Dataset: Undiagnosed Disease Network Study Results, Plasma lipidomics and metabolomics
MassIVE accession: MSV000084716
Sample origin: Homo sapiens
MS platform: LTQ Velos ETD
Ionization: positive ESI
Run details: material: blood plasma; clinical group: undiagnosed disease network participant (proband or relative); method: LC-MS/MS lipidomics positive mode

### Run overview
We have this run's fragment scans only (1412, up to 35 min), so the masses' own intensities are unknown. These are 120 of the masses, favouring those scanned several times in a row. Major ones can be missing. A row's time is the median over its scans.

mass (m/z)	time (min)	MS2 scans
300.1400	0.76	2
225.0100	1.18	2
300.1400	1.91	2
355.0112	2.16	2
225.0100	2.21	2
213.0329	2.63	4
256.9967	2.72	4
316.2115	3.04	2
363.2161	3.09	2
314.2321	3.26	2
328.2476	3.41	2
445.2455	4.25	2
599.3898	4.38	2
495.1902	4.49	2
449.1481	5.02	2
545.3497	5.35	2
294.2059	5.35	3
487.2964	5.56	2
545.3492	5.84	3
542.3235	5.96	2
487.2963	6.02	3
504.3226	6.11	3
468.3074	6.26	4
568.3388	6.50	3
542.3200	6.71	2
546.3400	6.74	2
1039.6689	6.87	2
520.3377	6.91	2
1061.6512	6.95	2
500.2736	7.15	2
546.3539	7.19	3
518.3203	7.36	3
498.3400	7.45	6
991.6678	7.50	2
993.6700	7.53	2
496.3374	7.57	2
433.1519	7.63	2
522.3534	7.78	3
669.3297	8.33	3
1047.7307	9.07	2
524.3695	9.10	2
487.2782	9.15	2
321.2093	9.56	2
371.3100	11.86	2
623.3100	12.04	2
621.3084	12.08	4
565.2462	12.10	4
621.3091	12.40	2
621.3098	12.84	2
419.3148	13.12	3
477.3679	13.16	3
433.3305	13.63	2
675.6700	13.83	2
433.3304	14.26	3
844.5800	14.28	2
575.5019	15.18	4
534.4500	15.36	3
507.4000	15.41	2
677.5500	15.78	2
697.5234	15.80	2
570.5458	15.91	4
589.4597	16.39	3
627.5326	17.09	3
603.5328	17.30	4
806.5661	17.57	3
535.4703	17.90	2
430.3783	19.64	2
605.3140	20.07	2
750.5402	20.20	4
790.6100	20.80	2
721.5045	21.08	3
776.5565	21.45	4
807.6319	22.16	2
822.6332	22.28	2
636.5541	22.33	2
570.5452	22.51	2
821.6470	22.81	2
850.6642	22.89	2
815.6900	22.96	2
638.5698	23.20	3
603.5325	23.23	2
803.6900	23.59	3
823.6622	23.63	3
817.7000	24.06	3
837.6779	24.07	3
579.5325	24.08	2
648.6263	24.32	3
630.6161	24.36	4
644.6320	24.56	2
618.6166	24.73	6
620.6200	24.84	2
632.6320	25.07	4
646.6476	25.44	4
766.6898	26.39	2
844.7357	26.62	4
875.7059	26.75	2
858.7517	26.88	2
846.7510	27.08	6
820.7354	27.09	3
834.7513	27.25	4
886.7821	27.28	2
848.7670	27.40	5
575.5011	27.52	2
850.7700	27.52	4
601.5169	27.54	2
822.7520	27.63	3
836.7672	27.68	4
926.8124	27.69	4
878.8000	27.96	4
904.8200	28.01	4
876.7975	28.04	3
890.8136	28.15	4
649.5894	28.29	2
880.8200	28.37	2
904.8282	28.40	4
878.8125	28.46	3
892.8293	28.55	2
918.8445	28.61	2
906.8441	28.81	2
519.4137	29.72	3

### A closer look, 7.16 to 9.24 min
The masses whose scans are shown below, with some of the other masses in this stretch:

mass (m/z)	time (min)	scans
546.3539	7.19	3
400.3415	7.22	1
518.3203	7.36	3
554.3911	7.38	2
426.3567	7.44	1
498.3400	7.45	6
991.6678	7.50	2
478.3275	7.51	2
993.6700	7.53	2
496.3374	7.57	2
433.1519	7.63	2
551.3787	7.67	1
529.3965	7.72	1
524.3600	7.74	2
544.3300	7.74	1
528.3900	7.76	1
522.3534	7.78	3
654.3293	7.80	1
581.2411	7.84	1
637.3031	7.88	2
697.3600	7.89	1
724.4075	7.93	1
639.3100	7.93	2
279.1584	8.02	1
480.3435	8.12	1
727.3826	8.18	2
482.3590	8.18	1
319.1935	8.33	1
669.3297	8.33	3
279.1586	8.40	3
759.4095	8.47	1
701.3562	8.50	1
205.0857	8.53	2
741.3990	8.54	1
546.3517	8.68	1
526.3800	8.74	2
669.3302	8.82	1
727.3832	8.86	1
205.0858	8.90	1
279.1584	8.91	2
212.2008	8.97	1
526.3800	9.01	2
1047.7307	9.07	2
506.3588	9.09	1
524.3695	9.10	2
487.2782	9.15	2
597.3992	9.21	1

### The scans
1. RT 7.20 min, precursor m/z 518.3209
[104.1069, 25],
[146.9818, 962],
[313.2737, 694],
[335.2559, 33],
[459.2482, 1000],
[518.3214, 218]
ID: Tentatively the lipid LPC 16:0 (C24H50NO7P, [M+Na]+).
Assigned peaks:
518.3214 = C24H50NNaO7P+ (precursor)
459.2482 = C21H41NaO7P+ (loss of C3H9N)
313.2737 = C19H37O3+
146.9818 = C2H5NaO4P+

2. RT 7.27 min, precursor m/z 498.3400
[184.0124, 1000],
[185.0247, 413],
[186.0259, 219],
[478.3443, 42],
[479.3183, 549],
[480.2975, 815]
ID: Best ion formula, uncertain: C27H48NO7+. This scan alone may not settle the call. Some main peaks are unassigned, so the spectrum may be mixed.

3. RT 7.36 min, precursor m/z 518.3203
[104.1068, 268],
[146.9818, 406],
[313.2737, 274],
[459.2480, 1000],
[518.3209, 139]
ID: Probably LPC 16:0, C24H50NO7P, as [M+Na]+.
Assigned peaks:
518.3209 = C24H50NNaO7P+ (precursor)
459.2480 = C21H41NaO7P+ (loss of C3H9N)
313.2737 = C19H37O3+
146.9818 = C2H5NaO4P+
104.1068 = C5H14NO+

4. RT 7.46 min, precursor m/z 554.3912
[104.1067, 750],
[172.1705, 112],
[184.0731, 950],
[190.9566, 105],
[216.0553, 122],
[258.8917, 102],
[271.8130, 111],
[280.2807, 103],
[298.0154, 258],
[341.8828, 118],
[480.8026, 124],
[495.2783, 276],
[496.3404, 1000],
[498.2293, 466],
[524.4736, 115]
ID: Best ion formula, uncertain: C26H57N3O7P+. This scan alone may not settle the call.
Assigned peaks:
496.3404 = C24H51NO7P+ (loss of C2H6N2)
184.0731 = C5H15NO4P+
104.1067 = C5H14NO+

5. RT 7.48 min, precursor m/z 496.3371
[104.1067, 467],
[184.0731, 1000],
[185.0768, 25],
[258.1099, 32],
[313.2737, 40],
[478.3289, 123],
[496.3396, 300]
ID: Fragments are those of a lysophosphatidylcholine. Mass fits LPC 16:0, C24H50NO7P, as [M+H]+.
Assigned peaks:
496.3396 = C24H51NO7P+ (precursor)
478.3289 = C24H49NO6P+ (loss of H2O)
313.2737 = C19H37O3+
184.0731 = C5H15NO4P+
104.1067 = C5H14NO+

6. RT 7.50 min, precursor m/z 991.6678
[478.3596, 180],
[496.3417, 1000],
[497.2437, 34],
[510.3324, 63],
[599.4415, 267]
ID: Appears at about the same time as scan 5, and together they fit one molecule, C24H50NO7P, as [M+H]+ there and [2M+H]+ here. Tentatively the lipid LPC 16:0 (C24H50NO7P, [2M+H]+). This ion alone may not settle the call.
Assigned peaks:
599.4415 = C29H64N2O8P+
510.3324 = C28H49NO5P+

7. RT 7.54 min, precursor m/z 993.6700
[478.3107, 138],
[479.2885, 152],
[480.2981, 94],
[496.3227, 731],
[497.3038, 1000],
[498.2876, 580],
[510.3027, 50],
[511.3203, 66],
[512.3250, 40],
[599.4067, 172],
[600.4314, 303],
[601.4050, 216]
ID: Best ion formula, uncertain: C48H101N2O14P2+. What was isolated is the M+2 isotope of that ion.

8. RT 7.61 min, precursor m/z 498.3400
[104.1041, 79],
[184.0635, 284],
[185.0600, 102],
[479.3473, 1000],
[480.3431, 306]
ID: Best ion formula, uncertain: C27H48NO7+. This scan alone may not settle the call. Some main peaks are unassigned, so the spectrum may be mixed.

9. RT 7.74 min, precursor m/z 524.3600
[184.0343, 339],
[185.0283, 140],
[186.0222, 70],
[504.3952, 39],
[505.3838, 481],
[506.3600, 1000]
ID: The ion is C26H53NO7P+. What was isolated is the M+2 isotope of that ion.

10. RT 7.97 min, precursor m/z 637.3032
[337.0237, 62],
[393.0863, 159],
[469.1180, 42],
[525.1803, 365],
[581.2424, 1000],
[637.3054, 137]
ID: Best ion formula, uncertain: C33H51O8P2+. This ion alone may not settle the call.
Assigned peaks:
637.3054 = C33H51O8P2+ (precursor)
581.2424 = C29H43O8P2+ (loss of C4H8)
525.1803 = C25H35O8P2+
469.1180 = C21H27O8P2+
393.0863 = C15H23O8P2+

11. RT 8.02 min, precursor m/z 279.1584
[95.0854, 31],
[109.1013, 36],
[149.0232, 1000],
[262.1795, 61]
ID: Tentatively Dibutyl phthalate, CCCCOC(=O)c1ccccc1C(=O)OCCCC or a related isomer (C16H22O4, [M+H]+).
Assigned peaks:
149.0232 = C8H5O3+

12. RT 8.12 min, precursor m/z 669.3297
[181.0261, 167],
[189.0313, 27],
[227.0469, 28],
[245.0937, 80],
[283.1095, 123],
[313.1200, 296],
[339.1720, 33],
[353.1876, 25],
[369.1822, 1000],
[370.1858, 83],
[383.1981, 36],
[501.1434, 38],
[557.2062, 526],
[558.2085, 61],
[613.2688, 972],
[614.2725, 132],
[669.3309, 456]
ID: Precursor loses C4H8 to 613.2688. Ranked ion formulas (unconfirmed): C41H46N2NaO5+ 0.15. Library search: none.

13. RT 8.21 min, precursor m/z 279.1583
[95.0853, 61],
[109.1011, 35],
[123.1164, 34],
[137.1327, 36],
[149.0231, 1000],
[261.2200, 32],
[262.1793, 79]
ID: Tentatively Dibutyl phthalate, CCCCOC(=O)c1ccccc1C(=O)OCCCC or a related isomer (C16H22O4, [M+H]+).
Assigned peaks:
149.0231 = C8H5O3+
95.0853 = C7H11+

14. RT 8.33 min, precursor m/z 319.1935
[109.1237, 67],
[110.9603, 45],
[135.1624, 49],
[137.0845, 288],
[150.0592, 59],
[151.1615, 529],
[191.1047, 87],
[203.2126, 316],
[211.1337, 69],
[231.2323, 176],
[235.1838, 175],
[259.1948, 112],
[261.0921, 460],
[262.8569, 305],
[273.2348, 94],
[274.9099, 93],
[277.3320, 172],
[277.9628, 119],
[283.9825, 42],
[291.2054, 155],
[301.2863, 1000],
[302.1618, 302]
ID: Best ion formula, uncertain: C15H28NO6+. What was isolated is the M+1 isotope of that ion.

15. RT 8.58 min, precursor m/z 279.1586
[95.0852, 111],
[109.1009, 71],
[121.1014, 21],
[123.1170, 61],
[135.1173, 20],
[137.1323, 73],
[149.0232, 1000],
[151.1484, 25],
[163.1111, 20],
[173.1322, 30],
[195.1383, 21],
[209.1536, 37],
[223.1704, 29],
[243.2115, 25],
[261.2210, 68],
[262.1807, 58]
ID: Likely formula C16H22O4 ([M+H]+, ion C16H23O4+). Likely class: Benzene and substituted derivatives.
Assigned peaks:
149.0232 = C8H5O3+
137.1323 = C10H17+
123.1170 = C9H15+
109.1009 = C8H13+
95.0852 = C7H11+

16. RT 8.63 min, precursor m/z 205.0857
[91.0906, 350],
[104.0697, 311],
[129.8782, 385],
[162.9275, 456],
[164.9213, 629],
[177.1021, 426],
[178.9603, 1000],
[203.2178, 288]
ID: Best ion formula, uncertain: C12H13O3+. This scan alone may not settle the call.

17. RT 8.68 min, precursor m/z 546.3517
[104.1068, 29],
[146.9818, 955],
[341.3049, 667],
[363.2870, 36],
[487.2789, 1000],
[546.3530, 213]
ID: Probably LPC 18:0, C26H54NO7P, as [M+Na]+.
Assigned peaks:
546.3530 = C26H54NNaO7P+ (precursor)
487.2789 = C23H45NaO7P+ (loss of C3H9N)
341.3049 = C21H41O3+
146.9818 = C2H5NaO4P+

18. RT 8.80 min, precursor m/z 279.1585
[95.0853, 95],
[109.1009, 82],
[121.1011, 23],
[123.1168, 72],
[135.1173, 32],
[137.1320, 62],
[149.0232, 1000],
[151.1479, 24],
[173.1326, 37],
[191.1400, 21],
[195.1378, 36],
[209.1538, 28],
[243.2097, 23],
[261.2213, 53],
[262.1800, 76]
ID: Likely formula C16H22O4 ([M+H]+, ion C16H23O4+).
Ranked candidates for C16H22O4 [M+H]+:
Dibutyl phthalate, CCCCOC(=O)c1ccccc1C(=O)OCCCC, p=0.26
Diisobutyl phthalate, CC(C)COC(=O)c1ccccc1C(=O)OCC(C)C, p=0.09
Octyl hydrogen phthalate, CCCCCCCCOC(=O)c1ccccc1C(=O)O, p=0.06
MEHP, CCCCC(CC)COC(=O)c1ccccc1C(=O)O, p=0.05
di-sec-butyl phthalate, CCC(C)OC(=O)c1ccccc1C(=O)OC(C)CC, p=0.04
not listed, p=0.50
Assigned peaks:
149.0232 = C8H5O3+
137.1320 = C10H17+
123.1168 = C9H15+
109.1009 = C8H13+
95.0853 = C7H11+

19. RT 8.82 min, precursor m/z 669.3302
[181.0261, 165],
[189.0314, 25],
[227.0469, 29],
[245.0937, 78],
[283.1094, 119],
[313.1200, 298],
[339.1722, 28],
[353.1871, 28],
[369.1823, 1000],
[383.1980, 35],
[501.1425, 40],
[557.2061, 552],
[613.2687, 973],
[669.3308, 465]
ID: Precursor loses C4H8 to 613.2687. Ranked ion formulas (unconfirmed): C41H46N2NaO5+ 0.10. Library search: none.

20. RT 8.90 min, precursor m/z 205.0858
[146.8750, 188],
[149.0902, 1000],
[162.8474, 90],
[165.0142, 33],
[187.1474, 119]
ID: Best ion formula, uncertain: C12H13O3+. This scan alone may not settle the call. Some main peaks are unassigned, so the spectrum may be mixed.

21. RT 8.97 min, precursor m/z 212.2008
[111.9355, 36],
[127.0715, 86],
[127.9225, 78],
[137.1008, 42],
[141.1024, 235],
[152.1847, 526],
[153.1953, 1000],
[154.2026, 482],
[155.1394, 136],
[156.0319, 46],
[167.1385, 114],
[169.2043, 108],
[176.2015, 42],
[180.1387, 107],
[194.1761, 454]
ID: Best ion formula, uncertain: C13H26NO+. This scan alone may not settle the call. Some main peaks are unassigned, so the spectrum may be mixed.

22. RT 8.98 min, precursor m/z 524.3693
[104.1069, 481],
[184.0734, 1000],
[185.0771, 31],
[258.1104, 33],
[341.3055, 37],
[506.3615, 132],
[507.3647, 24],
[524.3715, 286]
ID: Lipid: LPC 18:0 (C26H54NO7P, [M+H]+). The spectrum gives chain length, not branching or attachment site.
Assigned peaks:
524.3715 = C26H55NO7P+ (precursor)
506.3615 = C26H53NO6P+ (loss of H2O)
184.0734 = C5H15NO4P+
104.1069 = C5H14NO+

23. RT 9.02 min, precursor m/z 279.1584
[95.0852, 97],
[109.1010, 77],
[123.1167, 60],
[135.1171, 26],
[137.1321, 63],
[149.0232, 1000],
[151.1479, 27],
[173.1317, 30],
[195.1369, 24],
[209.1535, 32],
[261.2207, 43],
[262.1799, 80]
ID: Likely formula C16H22O4 ([M+H]+, ion C16H23O4+). Likely class: Benzene and substituted derivatives.
Assigned peaks:
149.0232 = C8H5O3+
137.1321 = C10H17+
123.1167 = C9H15+
109.1010 = C8H13+
95.0852 = C7H11+

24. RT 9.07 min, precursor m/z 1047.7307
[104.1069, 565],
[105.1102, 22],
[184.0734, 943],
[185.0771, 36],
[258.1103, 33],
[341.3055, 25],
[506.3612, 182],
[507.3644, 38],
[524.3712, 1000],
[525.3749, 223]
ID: Appears at about the same time as scan 22, and the two masses fit one molecule, C26H54NO7P, as [M+H]+ there and [2M+H]+ here. So this ion is probably C52H109N2O14P2+.
Assigned peaks:
184.0734 = C5H15NO4P+
104.1069 = C5H14NO+

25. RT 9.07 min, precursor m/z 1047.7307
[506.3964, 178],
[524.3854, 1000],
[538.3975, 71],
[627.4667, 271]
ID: Appears at about the same time as scan 22, and the two masses fit one molecule, C26H54NO7P, as [M+H]+ there and [2M+H]+ here. The ion is then C52H109N2O14P2+.

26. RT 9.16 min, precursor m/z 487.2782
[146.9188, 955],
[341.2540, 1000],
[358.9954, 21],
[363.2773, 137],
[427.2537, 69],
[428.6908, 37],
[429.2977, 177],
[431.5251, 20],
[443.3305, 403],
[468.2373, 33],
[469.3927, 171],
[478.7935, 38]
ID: Best ion formula, uncertain: C23H45NaO7P+. This scan alone may not settle the call.

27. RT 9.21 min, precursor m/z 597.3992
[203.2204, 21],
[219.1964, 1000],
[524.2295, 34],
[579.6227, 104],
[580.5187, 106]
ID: Ranked ion formulas (unconfirmed): C33H57O9+ 0.15. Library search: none.

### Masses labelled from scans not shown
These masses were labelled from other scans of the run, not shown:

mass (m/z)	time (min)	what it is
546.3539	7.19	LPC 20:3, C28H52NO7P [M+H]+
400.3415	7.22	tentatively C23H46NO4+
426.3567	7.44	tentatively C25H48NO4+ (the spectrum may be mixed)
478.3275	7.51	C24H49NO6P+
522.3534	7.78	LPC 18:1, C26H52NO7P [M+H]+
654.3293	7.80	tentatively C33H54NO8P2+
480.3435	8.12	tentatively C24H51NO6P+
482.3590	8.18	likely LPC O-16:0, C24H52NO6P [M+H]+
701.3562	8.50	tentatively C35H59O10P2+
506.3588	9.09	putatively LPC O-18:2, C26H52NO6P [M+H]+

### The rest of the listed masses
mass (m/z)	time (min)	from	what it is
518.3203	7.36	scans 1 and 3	likely LPC 16:0, C24H50NO7P [M+Na]+
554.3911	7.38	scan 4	tentatively C26H57N3O7P+
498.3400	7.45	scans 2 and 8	tentatively C27H48NO7+ (the spectrum may be mixed)
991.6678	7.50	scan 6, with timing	probably [2M+H]+ of the molecule that gives 496.3374 (LPC 16:0)
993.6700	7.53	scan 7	perhaps an isotope peak of C48H101N2O14P2+
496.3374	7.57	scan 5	LPC 16:0, C24H50NO7P [M+H]+
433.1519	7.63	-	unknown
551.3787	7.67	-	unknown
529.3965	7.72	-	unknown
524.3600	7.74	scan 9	perhaps an isotope peak of C26H53NO7P+
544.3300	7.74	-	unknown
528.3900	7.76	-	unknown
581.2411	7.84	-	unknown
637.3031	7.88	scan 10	tentatively C33H51O8P2+
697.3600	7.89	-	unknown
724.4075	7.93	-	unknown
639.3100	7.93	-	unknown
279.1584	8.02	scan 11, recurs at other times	tentatively Dibutyl phthalate or an isomer, C16H22O4 [M+H]+, usually a lab contaminant (perhaps background, or a peak's tail)
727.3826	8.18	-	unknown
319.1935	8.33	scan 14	perhaps an isotope peak of C15H28NO6+
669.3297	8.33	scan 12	unknown
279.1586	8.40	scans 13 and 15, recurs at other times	tentatively Dibutyl phthalate or an isomer, C16H22O4 [M+H]+, usually a lab contaminant (perhaps background, or a peak's tail)
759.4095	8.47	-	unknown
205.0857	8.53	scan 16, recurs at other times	tentatively C12H13O3+ (perhaps background, or a peak's tail)
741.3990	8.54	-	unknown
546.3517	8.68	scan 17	likely LPC 18:0, C26H54NO7P [M+Na]+
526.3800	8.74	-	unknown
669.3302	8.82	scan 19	unknown
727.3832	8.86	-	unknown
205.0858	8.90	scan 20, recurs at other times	tentatively C12H13O3+ (the spectrum may be mixed) (perhaps background, or a peak's tail)
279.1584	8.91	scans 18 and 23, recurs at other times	probably C16H22O4 [M+H]+ (perhaps background, or a peak's tail)
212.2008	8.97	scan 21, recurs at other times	tentatively C13H26NO+ (the spectrum may be mixed) (perhaps background, or a peak's tail)
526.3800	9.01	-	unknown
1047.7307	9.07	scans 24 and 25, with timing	probably [2M+H]+ of the molecule that gives 524.3695 (LPC 18:0)
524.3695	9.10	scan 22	LPC 18:0, C26H54NO7P [M+H]+
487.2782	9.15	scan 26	tentatively C23H45NaO7P+
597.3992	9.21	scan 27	unknown

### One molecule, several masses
- At 7.57 min, 2 masses probably come from one molecule, LPC 16:0 (C24H50NO7P): 496.3374 [M+H]+ and 991.6678 [2M+H]+.
- At 9.10 min, 2 masses probably come from one molecule, LPC 18:0 (C26H54NO7P): 524.3695 [M+H]+ and 1047.7307 [2M+H]+.